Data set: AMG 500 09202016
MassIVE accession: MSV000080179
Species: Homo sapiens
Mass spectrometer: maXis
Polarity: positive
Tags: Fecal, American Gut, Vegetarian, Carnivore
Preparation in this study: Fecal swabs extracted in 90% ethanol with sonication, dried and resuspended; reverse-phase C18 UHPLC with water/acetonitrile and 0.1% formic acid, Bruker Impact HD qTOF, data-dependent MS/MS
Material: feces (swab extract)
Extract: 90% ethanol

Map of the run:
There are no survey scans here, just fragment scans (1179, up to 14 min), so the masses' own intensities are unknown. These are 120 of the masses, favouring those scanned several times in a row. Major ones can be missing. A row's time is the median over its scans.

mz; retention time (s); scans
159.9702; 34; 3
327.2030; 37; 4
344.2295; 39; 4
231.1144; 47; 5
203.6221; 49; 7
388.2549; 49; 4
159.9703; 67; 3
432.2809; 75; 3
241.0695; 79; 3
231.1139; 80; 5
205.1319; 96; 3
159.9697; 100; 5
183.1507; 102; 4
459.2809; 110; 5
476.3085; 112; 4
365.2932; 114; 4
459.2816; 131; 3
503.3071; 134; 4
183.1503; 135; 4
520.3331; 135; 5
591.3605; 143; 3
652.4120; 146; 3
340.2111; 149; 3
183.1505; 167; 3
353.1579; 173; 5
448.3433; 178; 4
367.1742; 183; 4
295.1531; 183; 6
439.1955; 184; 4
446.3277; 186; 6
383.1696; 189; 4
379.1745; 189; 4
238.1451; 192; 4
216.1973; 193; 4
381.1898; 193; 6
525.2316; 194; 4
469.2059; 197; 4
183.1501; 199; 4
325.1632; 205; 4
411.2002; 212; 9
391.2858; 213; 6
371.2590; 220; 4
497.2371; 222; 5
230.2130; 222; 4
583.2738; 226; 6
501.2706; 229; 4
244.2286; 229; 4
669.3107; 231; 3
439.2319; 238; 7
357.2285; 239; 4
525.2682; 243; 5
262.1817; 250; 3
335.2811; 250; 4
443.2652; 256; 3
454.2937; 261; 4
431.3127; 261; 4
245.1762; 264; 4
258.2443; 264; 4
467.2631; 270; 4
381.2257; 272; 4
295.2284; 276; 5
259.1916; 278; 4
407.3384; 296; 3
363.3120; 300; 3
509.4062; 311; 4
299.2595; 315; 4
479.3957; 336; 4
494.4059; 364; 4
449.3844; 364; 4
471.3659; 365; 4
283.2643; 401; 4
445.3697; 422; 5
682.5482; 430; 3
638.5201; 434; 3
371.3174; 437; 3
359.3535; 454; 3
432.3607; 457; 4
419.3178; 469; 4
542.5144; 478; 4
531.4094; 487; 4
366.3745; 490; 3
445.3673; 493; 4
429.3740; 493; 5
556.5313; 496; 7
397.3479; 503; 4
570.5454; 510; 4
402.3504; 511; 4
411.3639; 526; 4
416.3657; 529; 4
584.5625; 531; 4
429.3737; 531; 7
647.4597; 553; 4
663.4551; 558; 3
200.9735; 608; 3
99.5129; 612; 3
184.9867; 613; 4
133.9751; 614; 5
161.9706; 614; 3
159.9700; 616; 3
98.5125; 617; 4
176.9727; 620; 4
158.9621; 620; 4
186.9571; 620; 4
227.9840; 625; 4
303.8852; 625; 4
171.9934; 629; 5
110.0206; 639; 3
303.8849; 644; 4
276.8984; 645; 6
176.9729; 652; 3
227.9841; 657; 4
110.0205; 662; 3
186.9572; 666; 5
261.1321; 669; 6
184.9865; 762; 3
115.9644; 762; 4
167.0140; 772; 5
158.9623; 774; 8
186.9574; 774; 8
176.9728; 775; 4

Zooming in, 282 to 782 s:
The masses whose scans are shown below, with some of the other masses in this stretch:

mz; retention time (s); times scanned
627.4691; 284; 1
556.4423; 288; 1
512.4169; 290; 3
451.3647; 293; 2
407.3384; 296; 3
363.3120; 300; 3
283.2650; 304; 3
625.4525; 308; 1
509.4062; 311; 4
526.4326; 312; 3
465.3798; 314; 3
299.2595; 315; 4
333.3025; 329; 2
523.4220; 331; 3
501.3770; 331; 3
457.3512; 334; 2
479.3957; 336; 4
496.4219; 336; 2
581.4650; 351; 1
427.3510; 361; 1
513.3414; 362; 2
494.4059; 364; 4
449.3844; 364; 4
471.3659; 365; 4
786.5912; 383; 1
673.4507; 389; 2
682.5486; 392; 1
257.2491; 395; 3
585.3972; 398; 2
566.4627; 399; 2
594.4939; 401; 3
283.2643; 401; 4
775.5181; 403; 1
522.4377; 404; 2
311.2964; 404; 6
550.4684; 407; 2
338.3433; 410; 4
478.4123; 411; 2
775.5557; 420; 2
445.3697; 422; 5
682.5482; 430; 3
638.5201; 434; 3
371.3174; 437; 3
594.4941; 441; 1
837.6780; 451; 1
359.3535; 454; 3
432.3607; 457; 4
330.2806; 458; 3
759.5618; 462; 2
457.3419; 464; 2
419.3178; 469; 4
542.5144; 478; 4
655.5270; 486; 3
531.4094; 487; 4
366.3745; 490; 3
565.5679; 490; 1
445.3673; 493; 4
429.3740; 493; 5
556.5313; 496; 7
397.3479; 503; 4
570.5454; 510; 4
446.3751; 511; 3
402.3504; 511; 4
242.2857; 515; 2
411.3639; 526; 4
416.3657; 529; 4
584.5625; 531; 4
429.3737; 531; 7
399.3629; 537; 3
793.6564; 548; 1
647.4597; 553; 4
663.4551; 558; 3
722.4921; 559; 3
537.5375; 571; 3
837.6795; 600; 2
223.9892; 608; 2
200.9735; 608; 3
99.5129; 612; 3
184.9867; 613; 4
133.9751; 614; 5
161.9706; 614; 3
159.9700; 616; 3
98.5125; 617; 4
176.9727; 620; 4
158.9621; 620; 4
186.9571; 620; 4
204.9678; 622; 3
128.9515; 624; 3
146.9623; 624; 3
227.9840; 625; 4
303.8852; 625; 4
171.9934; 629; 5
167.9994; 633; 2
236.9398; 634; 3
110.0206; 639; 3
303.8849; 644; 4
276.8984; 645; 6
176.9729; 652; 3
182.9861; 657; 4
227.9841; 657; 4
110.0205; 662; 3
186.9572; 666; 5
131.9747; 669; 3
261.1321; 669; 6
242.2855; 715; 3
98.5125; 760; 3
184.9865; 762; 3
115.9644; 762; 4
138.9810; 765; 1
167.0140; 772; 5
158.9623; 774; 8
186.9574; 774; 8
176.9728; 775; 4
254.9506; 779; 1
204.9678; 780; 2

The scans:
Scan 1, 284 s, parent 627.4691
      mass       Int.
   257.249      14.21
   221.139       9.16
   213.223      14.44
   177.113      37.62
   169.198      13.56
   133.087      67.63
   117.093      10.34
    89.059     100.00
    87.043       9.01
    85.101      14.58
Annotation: Tentatively CCCCCCCCCCCCOCCOCCOCCOCCOCCOCCOCCOCCOCCOCCO or a related isomer (C32H66O11, [M+H]+). (p = 0.54). Likely class: Organooxygen compounds.
Peak assignments: 85.101: C6H13+; 89.059: C4H9O2+; 133.087: C6H13O3+; 177.113: C8H17O4+; 221.139: C10H21O5+

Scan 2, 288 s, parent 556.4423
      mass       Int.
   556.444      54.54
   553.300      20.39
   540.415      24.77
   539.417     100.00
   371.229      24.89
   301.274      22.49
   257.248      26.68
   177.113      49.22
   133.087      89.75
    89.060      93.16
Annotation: Tentatively Octaethylene glycol monododecyl ether, CCCCCCCCCCCCOCCOCCOCCOCCOCCOCCOCCOCCO or a related isomer (C28H58O9, [M+NH4]+). (p = 0.62).
Peak assignments: 89.060: C4H9O2+; 133.087: C6H13O3+; 257.248: C16H33O2+; 301.274: C18H37O3+; 371.229: C16H35O9+; 539.417: C28H59O9+; 556.444: C28H62NO9+ precursor

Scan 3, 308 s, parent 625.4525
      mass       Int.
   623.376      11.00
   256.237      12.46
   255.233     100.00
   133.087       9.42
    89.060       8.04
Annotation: Likely CCCCCCCCCCCCCC(=O)OCCOCCOCCOCCOCCOCCOCCOCCOCCO or a close isomer (C32H64O11, [M+H]+). (p = 0.71).
Peak assignments: 89.060: C4H9O2+; 255.233: C16H31O2+

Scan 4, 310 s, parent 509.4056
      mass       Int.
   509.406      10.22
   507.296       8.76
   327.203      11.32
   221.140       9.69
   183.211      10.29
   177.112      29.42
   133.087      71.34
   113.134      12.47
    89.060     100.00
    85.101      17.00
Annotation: C27H57O8+; most likely C27H56O8 as [M+H]+. No structure assigned. This scan alone may not settle the call. (p = 0.84).
Peak assignments: 85.101: C6H13+; 183.211: C13H27+; 327.203: C14H31O8+; 509.406: C27H57O8+ precursor
Candidates for C27H56O8 [M+H]+, with the chance of each: CCCCCCCCCCCCCOCCOCCOCCOCCOCCOCCOCCO (22%); CC(C)CCCCCCCCCCOCCOCCOCCOCCOCCOCCOCCO (9%); none of these (69%)

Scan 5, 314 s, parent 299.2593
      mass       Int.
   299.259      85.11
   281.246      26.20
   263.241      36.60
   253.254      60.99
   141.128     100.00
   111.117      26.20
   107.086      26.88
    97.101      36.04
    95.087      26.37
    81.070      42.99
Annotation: C18H35O3+; most likely C18H34O3 as [M+H]+. No structure assigned. (p = 0.74).
Peak assignments: 81.070: C6H9+; 97.101: C7H13+; 107.086: C8H11+; 111.117: C8H15+; 141.128: C9H17O+; 281.246: C18H33O2+; 299.259: C18H35O3+ precursor
Candidates for C18H34O3 [M+H]+, with the chance of each: 10-Oxooctadecanoic acid, CCCCCCCCC(=O)CCCCCCCCC(=O)O (27%); FA 18:1+1O, CCCCCCCCC1OC1CCCCCCCC(=O)O (6%); none of these (67%)

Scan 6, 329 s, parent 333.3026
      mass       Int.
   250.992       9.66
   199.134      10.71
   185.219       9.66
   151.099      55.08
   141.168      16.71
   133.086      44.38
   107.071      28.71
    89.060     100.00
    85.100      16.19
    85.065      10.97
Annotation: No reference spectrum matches. No confident formula. Low-mass fragments fit 133.086 C6H13O3+, 89.060 C4H9O2+, 85.100 C6H13+. Commonly read as 133.086 (polyethylene glycol unit), 89.060 (polyethylene glycol unit), though other structures fit.

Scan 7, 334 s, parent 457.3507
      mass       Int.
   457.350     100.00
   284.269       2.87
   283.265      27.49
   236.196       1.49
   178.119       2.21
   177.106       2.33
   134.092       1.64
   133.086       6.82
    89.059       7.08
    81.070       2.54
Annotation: Tentatively CCCCCCCCCCCCCCOCCOCCOCCOCCOCCO or a related isomer (C24H50O6, [M+Na]+). (p = 0.58).
Peak assignments: 81.070: C6H9+; 283.265: C18H35O2+; 457.350: C24H50NaO6+ precursor

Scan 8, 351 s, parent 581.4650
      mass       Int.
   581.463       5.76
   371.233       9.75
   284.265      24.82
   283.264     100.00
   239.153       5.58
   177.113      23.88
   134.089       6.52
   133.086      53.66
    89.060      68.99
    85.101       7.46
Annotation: C31H65O9+; most likely C31H64O9 as [M+H]+. No structure assigned. (p = 0.86).
Peak assignments: 85.101: C6H13+; 283.264: C18H35O2+; 581.463: C31H65O9+ precursor
Candidates for C31H64O9 [M+H]+, with the chance of each: CCCCCCCCCCCCCCCOCCOCCOCCOCCOCCOCCOCCOCCO (31%); none of these (69%)

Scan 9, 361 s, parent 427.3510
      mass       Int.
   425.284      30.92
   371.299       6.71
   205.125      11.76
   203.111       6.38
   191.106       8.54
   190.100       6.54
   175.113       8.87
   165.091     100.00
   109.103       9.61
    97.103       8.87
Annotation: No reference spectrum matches. No confident formula.

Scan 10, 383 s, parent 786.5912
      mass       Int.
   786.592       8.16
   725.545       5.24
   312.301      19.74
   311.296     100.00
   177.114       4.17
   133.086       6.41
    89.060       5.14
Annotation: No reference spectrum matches. No confident formula. Low-mass fragments fit 133.086 C6H13O3+, 89.060 C4H9O2+.

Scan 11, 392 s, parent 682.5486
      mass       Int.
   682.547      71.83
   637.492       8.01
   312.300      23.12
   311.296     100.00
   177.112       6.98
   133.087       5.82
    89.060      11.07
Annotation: Tentatively CCCCCCCCCCCCCCCCCC(=O)OCCOCCOCCOCCOCCOCCOCCOCCOCC or a related isomer (C36H72O10, [M+NH4]+). (p = 0.64). Likely class: Fatty Acyls.
Peak assignments: 311.296: C20H39O2+; 637.492: C34H69O10+; 682.547: C36H76NO10+ precursor

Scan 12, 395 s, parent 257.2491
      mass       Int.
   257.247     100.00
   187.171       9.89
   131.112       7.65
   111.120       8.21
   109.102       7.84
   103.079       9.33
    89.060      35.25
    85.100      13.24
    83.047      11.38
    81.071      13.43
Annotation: Best ion formula, uncertain: C16H33O2+.

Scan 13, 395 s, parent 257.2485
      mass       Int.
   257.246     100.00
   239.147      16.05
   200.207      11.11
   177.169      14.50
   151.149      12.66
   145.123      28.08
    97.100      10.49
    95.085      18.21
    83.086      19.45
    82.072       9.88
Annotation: C16H33O2+; most likely C16H32O2 as [M+H]+. No structure assigned.

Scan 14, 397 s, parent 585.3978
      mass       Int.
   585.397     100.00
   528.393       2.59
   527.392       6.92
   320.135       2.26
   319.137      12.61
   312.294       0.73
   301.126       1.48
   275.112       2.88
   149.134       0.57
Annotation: Likely CCCCCCCCCCCCCCCCCC(=O)OCCOCCOCCOCCOCCOCC(=O)O or a close isomer (C30H58O9, [M+Na]+). (p = 0.71). Likely class: Carboxylic acids and derivatives.
Peak assignments: 275.112: C12H19O7+; 585.397: C30H58NaO9+ precursor

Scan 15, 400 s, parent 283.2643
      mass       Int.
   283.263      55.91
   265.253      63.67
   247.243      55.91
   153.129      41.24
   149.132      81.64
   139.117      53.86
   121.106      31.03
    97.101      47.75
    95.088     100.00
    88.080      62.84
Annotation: Ion formula C18H35O2+; adduct and structure open. May be an in-source fragment. Much of the strong signal is not assigned to this ion.

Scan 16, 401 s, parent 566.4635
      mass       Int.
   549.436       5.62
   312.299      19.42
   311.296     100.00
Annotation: Likely CCCCCCCCCCCCCCCCCC(=O)OCCOCCOCCOCCOCCOCCO or a close isomer (C30H60O8, [M+NH4]+). (p = 0.72). Likely class: Fatty Acyls.
Peak assignments: 311.296: C20H39O2+; 549.436: C30H61O8+

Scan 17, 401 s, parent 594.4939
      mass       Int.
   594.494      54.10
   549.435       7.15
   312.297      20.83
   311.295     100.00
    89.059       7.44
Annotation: Tentatively CCCCCCCCCCCCCCCCCC(=O)OCCOCCOCCOCCOCCOCCOCC or a related isomer (C32H64O8, [M+NH4]+). (p = 0.61). Likely class: Fatty Acyls.
Peak assignments: 311.295: C20H39O2+; 549.435: C30H61O8+; 594.494: C32H68NO8+ precursor

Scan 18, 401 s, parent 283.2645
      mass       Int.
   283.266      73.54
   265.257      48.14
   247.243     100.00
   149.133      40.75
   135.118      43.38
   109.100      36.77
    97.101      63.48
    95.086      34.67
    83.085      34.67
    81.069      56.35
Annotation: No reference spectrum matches. No confident formula. Neutral losses: 2 H2O to 247.243. Low-mass fragments fit 97.101 C7H13+, 95.086 C7H11+, 83.085 C6H11+.

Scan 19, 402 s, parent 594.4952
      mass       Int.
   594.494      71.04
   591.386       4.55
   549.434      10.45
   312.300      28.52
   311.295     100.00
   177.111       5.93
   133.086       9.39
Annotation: Tentatively CCCCCCCCCCCCCCCCCC(=O)OCCOCCOCCOCCOCCOCCOCC or a related isomer (C32H64O8, [M+NH4]+). (p = 0.59). Likely class: Fatty Acyls.
Peak assignments: 311.295: C20H39O2+; 549.434: C30H61O8+; 594.494: C32H68NO8+ precursor

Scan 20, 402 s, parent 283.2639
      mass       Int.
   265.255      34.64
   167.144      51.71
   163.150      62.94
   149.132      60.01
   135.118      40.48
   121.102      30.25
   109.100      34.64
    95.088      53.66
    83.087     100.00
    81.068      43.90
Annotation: Ion formula C18H35O2+; adduct and structure open. This scan alone may not settle the call. Much of the strong signal is not assigned to this ion.

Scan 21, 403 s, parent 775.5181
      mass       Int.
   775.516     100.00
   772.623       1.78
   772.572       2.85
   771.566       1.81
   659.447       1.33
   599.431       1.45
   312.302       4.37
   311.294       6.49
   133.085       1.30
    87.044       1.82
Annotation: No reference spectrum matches. No confident formula. Low-mass fragments fit 87.044 C4H7O2+.

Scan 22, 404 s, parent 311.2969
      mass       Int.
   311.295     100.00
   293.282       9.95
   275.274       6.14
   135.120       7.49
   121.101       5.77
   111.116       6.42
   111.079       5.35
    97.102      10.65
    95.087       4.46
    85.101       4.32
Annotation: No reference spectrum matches. No confident formula. Neutral losses: 2 H2O to 275.274. Low-mass fragments fit 111.116 C8H15+, 97.102 C7H13+, 85.101 C6H13+.

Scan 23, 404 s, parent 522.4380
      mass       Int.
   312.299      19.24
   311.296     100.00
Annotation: Ion formula C28H60NO7+; adduct and structure open. Much of the strong signal is not assigned to this ion.

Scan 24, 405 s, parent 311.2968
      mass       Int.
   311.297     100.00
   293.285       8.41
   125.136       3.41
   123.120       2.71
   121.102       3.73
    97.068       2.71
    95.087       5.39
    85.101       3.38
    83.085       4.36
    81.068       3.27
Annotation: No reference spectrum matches. No confident formula. Neutral losses: H2O to 293.285. Low-mass fragments fit 85.101 C6H13+, 83.085 C6H11+.

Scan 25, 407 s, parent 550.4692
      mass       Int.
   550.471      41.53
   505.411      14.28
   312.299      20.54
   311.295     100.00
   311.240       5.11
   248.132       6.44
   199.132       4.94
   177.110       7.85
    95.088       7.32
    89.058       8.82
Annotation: Ion formula C30H64NO7+; adduct and structure open. This scan alone may not settle the call. Much of the strong signal is not assigned to this ion.

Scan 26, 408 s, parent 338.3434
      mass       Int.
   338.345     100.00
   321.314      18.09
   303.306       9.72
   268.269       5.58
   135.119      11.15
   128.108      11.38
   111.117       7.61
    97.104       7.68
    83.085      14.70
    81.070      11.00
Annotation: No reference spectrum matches. Ranked ion formulas (unconfirmed): C22H44NO+, score 0.56. If right, neutral C22H43NO, [M+H]+. If C22H44NO+: peaks explained: 321.314 C22H41O+, 303.306 C22H39+, 128.108 C7H14NO+, 111.117 C8H15+, 83.085 C6H11+, 81.070 C6H9+. Neutral losses: H2O + NH3 to 303.306.

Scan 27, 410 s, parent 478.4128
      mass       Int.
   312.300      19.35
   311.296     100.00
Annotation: Ion formula C26H56NO6+; adduct and structure open. Much of the strong signal is not assigned to this ion.

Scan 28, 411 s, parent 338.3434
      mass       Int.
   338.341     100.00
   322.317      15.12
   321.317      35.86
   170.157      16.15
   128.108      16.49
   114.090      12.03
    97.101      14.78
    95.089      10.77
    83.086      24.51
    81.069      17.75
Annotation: Best ion formula, uncertain: C22H44NO+. This scan alone may not settle the call.

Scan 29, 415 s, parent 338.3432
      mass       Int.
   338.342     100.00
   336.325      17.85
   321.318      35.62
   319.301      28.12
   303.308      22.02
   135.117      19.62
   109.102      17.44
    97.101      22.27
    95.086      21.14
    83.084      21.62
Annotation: Best ion formula, uncertain: C22H44NO+.

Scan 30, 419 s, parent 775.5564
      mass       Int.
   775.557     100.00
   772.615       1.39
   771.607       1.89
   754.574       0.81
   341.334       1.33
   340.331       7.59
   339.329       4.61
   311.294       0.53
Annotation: C40H80NaO12+; most likely C40H80O12 as [M+Na]+. No structure assigned.

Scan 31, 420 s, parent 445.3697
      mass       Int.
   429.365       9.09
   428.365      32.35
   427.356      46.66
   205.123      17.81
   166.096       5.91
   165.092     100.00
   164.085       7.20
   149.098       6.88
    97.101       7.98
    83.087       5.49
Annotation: C29H49O3+; most likely C29H48O3 as [M+H]+. No structure assigned. (p = 0.82). Likely class: Prenol lipids.
Peak assignments: 97.101: C7H13+; 165.092: C10H13O2+; 205.123: C13H17O2+; 427.356: C29H47O2+; 428.365: C29H48O2+•
Candidates for C29H48O3 [M+H]+, with the chance of each: Cc1c(C)c2c(c(C)c1O)CC(=O)C(C)(CCCC(C)CCCC(C)CCCC(C)C)O2 (4%); Cc1c(C)c2c(c(C)c1O)CCC(C)(CCCC(C)CCCC(C)CCCC(C)C=O)O2 (in silico) (3%); Cc1c(C)c2c(c(C)c1O)CCC(C)(CCCC(C)CCCC(C)CCCC1(C)CO1)O2 (in silico) (3%); none of these (90%)

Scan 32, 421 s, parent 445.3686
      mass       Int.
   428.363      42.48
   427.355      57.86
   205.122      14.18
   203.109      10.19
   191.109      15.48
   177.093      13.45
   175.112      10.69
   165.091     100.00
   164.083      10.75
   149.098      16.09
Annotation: C29H49O3+; most likely C29H48O3 as [M+H]+. No structure assigned. (p = 0.84). Likely class: Prenol lipids.
Peak assignments: 164.083: C10H12O2+•; 165.091: C10H13O2+; 175.112: C12H15O+; 205.122: C13H17O2+; 427.355: C29H47O2+; 428.363: C29H48O2+•
Candidates for C29H48O3 [M+H]+, with the chance of each: Cc1c(C)c2c(c(C)c1O)CC(=O)C(C)(CCCC(C)CCCC(C)CCCC(C)C)O2 (4%); Cc1c(C)c2c(c(C)c1O)CCC(C)(CCCC(C)CCCC(C)CCCC(C)C=O)O2 (in silico) (3%); Cc1c(C)c2c(c(C)c1O)CCC(C)(CCCC(C)CCCC(C)CCCC1(C)CO1)O2 (in silico) (3%); none of these (90%)

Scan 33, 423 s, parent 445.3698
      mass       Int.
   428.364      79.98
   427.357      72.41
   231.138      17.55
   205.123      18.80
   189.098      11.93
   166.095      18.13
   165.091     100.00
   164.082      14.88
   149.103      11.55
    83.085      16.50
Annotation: C29H49O3+; most likely C29H48O3 as [M+H]+. No structure assigned. (p = 0.82). Likely class: Prenol lipids.
Peak assignments: 83.085: C6H11+; 164.082: C10H12O2+•; 165.091: C10H13O2+; 205.123: C13H17O2+; 231.138: C15H19O2+; 427.357: C29H47O2+; 428.364: C29H48O2+•
Candidates for C29H48O3 [M+H]+, with the chance of each: Cc1c(C)c2c(c(C)c1O)CC(=O)C(C)(CCCC(C)CCCC(C)CCCC(C)C)O2 (4%); Cc1c(C)c2c(c(C)c1O)CCC(C)(CCCC(C)CCCC(C)CCCC(C)C=O)O2 (in silico) (3%); Cc1c(C)c2c(c(C)c1O)CCC(C)(CCCC(C)CCCC(C)CCCC1(C)CO1)O2 (in silico) (3%); none of these (90%)

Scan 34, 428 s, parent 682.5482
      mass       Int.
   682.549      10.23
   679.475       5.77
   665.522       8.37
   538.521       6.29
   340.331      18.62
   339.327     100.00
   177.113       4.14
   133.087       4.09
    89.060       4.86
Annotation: C36H76NO10+; most likely C36H72O10 as [M+NH4]+. No structure assigned. (p = 0.87).
Peak assignments: 339.327: C22H43O2+; 538.521: C34H68NO3+; 665.522: C36H73O10+; 682.549: C36H76NO10+ precursor
Candidates for C36H72O10 [M+NH4]+, with the chance of each: CCCCCCCCCCCCCCCCCCCC(=O)OCCOCCOCCOCCOCCOCCOCCOCCO (in silico) (18%); CCCCCCCCC=CCCCCCCCCOCCOCCOCCOCCOCCOCCOCCOCCOCCO (5%); none of these (77%)

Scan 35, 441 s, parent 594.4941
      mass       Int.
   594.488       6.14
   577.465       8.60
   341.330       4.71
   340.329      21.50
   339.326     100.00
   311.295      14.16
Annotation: C32H68NO8+; most likely C32H64O8 as [M+NH4]+. No structure assigned. Much of the strong signal is not assigned to this ion.

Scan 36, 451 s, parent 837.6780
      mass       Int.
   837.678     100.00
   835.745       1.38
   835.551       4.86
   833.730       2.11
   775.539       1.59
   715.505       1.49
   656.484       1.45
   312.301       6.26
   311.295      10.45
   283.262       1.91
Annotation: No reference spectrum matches. No confident formula.

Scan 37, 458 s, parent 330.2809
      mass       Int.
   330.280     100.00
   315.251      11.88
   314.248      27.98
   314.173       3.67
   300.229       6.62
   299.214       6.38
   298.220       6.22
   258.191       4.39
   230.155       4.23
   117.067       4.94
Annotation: Best ion formula, uncertain: C22H36NO+. This scan alone may not settle the call.

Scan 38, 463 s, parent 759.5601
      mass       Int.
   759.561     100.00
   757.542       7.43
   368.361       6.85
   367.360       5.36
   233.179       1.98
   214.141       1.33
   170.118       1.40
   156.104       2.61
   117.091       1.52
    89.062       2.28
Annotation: Best ion formula, uncertain: C40H80NaO11+. This ion alone may not settle the call.

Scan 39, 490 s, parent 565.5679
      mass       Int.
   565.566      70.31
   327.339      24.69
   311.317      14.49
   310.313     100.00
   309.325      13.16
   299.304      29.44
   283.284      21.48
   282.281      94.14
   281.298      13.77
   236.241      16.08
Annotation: Ion formula C36H73N2O2+; adduct and structure open. This scan alone may not settle the call.

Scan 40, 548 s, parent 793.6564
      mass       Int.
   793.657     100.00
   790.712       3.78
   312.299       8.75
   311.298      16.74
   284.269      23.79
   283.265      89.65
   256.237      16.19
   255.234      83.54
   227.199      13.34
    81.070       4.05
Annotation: Best ion formula, uncertain: C44H90NO10+. What was isolated is the M+1 isotope of that ion.

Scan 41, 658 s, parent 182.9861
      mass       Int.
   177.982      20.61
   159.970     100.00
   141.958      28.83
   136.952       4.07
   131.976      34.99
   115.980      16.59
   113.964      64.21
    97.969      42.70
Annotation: Reads as inorganic or metal-containing ion. (p = 0.80)

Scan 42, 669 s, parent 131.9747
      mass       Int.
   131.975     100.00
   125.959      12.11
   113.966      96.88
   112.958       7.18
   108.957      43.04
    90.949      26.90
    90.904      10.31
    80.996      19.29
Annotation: Reads as inorganic or metal-containing ion. (p = 0.80)

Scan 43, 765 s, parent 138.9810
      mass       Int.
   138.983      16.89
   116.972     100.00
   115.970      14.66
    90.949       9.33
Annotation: Reads as inorganic or metal-containing ion. (p = 0.80)

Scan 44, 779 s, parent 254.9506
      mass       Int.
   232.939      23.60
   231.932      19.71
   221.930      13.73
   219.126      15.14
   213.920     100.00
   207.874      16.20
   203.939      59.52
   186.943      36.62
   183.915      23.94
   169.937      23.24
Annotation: Best ion formula, uncertain: C7H6Cl3N2O2+. This scan alone may not settle the call. Much of the strong signal is not assigned to this ion.

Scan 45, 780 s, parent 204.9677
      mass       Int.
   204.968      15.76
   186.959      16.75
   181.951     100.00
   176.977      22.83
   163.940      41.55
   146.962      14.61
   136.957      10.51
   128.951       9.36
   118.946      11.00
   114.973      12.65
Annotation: Reads as inorganic or metal-containing ion. (p = 0.80)

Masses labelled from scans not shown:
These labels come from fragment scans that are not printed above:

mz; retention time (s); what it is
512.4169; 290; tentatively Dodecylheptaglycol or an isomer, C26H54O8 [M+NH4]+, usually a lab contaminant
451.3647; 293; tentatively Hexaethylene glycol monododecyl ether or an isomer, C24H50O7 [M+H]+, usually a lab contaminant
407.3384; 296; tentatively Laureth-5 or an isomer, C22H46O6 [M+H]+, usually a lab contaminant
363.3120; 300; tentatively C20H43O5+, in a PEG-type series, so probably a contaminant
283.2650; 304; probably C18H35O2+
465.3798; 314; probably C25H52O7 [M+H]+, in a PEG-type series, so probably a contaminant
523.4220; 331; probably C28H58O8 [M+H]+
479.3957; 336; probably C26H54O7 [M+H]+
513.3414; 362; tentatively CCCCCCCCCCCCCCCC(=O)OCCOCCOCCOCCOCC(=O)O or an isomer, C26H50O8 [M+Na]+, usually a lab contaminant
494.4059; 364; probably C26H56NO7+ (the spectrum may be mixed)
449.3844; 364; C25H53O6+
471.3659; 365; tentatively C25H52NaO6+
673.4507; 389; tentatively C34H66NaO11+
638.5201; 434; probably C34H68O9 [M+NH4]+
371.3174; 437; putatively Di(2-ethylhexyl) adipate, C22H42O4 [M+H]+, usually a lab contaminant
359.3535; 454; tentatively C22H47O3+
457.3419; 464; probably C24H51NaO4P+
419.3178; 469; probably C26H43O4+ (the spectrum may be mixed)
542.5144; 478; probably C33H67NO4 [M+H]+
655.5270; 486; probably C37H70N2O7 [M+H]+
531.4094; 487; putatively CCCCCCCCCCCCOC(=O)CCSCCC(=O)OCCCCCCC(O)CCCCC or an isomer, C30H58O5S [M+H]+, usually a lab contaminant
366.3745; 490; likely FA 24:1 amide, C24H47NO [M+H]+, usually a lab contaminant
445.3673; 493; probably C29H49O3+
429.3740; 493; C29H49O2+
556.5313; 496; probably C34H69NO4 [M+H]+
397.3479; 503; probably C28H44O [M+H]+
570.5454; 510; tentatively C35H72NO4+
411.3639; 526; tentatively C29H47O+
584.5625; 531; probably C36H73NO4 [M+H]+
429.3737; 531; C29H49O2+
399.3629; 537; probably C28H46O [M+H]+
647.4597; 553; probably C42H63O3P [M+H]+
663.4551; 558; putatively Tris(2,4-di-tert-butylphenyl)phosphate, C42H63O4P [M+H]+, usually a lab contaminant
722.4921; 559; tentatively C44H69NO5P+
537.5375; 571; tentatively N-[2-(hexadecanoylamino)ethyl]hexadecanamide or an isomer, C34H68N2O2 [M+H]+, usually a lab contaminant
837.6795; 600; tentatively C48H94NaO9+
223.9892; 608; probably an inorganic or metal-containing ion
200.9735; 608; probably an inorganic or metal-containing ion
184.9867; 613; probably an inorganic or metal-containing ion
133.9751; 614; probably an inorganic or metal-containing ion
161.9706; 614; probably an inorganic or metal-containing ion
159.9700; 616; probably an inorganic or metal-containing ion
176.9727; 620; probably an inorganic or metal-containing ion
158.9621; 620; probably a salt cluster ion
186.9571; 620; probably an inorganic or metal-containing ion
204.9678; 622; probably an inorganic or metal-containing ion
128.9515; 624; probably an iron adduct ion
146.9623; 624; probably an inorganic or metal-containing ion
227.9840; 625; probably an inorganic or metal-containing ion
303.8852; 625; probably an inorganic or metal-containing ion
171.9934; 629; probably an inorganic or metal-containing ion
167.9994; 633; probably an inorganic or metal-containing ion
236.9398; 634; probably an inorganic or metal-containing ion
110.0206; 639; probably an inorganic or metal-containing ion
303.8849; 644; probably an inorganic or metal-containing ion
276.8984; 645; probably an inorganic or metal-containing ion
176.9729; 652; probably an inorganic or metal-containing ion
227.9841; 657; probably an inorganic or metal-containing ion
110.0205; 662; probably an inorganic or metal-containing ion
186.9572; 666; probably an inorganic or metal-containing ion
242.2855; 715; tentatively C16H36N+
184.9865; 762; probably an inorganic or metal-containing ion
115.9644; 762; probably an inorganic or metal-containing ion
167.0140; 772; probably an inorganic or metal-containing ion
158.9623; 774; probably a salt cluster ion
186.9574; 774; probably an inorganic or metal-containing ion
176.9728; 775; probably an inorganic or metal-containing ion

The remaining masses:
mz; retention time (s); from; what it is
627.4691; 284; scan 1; tentatively CCCCCCCCCCCCOCCOCCOCCOCCOCCOCCOCCOCCOCCOCCO or an isomer, C32H66O11 [M+H]+, usually a lab contaminant
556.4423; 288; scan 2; tentatively Octaethylene glycol monododecyl ether or an isomer, C28H58O9 [M+NH4]+, usually a lab contaminant
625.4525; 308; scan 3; likely CCCCCCCCCCCCCC(=O)OCCOCCOCCOCCOCCOCCOCCOCCOCCO or an isomer, C32H64O11 [M+H]+, usually a lab contaminant
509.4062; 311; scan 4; probably C27H56O8 [M+H]+, in a PEG-type series, so probably a contaminant
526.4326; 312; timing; probably [M+NH4]+ of the molecule that gives 509.4062 (C27H56O8), in a PEG-type series, so probably a contaminant
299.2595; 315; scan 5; probably C18H34O3 [M+H]+
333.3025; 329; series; probably a PEG-type polymer or detergent, in a series 44.026 Da apart in neutral mass
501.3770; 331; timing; probably [M+Na]+ of the molecule that gives 479.3957 (C26H54O7)
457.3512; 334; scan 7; tentatively CCCCCCCCCCCCCCOCCOCCOCCOCCOCCO or an isomer, C24H50O6 [M+Na]+, usually a lab contaminant
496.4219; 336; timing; probably [M+NH4]+ of the molecule that gives 479.3957 (C26H54O7)
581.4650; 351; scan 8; probably C31H64O9 [M+H]+
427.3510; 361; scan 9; not assigned
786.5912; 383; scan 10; not assigned
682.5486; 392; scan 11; tentatively CCCCCCCCCCCCCCCCCC(=O)OCCOCCOCCOCCOCCOCCOCCOCCOCC or an isomer, C36H72O10 [M+NH4]+, usually a lab contaminant
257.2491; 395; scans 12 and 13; probably C16H32O2 [M+H]+
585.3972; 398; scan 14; likely CCCCCCCCCCCCCCCCCC(=O)OCCOCCOCCOCCOCCOCC(=O)O or an isomer, C30H58O9 [M+Na]+, usually a lab contaminant
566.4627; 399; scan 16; likely CCCCCCCCCCCCCCCCCC(=O)OCCOCCOCCOCCOCCOCCO or an isomer, C30H60O8 [M+NH4]+, usually a lab contaminant
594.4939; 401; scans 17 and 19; tentatively CCCCCCCCCCCCCCCCCC(=O)OCCOCCOCCOCCOCCOCCOCC or an isomer, C32H64O8 [M+NH4]+, usually a lab contaminant
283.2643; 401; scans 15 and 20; probably C18H35O2+ (the spectrum may be mixed)
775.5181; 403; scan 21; not assigned
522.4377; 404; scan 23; probably C28H60NO7+ (the spectrum may be mixed)
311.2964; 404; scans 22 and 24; not assigned
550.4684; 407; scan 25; probably C30H64NO7+ (the spectrum may be mixed)
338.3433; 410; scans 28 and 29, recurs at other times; tentatively C22H44NO+ (perhaps background, or a peak's tail)
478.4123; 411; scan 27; probably C26H56NO6+ (the spectrum may be mixed)
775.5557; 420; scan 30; probably C40H80O12 [M+Na]+
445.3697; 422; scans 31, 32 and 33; probably C29H48O3 [M+H]+
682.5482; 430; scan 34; probably C36H72O10 [M+NH4]+
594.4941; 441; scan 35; probably C32H64O8 [M+NH4]+ (the spectrum may be mixed)
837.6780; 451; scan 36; not assigned
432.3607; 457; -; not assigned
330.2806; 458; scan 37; tentatively C22H36NO+
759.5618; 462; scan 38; tentatively C40H80NaO11+
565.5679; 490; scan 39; probably C36H73N2O2+
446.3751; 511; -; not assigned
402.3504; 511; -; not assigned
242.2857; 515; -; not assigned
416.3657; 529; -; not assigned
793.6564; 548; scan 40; perhaps an isotope peak of C44H90NO10+
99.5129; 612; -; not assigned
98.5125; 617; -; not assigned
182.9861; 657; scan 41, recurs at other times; probably an inorganic or metal-containing ion (perhaps background, or a peak's tail)
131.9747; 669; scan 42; probably an inorganic or metal-containing ion
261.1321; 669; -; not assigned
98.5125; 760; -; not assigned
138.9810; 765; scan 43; probably an inorganic or metal-containing ion
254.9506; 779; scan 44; tentatively C7H6Cl3N2O2+ (the spectrum may be mixed)
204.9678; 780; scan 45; probably an inorganic or metal-containing ion

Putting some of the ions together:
- At 311 s, 2 masses probably come from one molecule, C27H56O8, in a PEG-type series, so probably a contaminant: 509.4062 [M+H]+ and 526.4326 [M+NH4]+.
- At 336 s, 3 masses probably come from one molecule, C26H54O7: 479.3957 [M+H]+, 501.3770 [M+Na]+ and 496.4219 [M+NH4]+.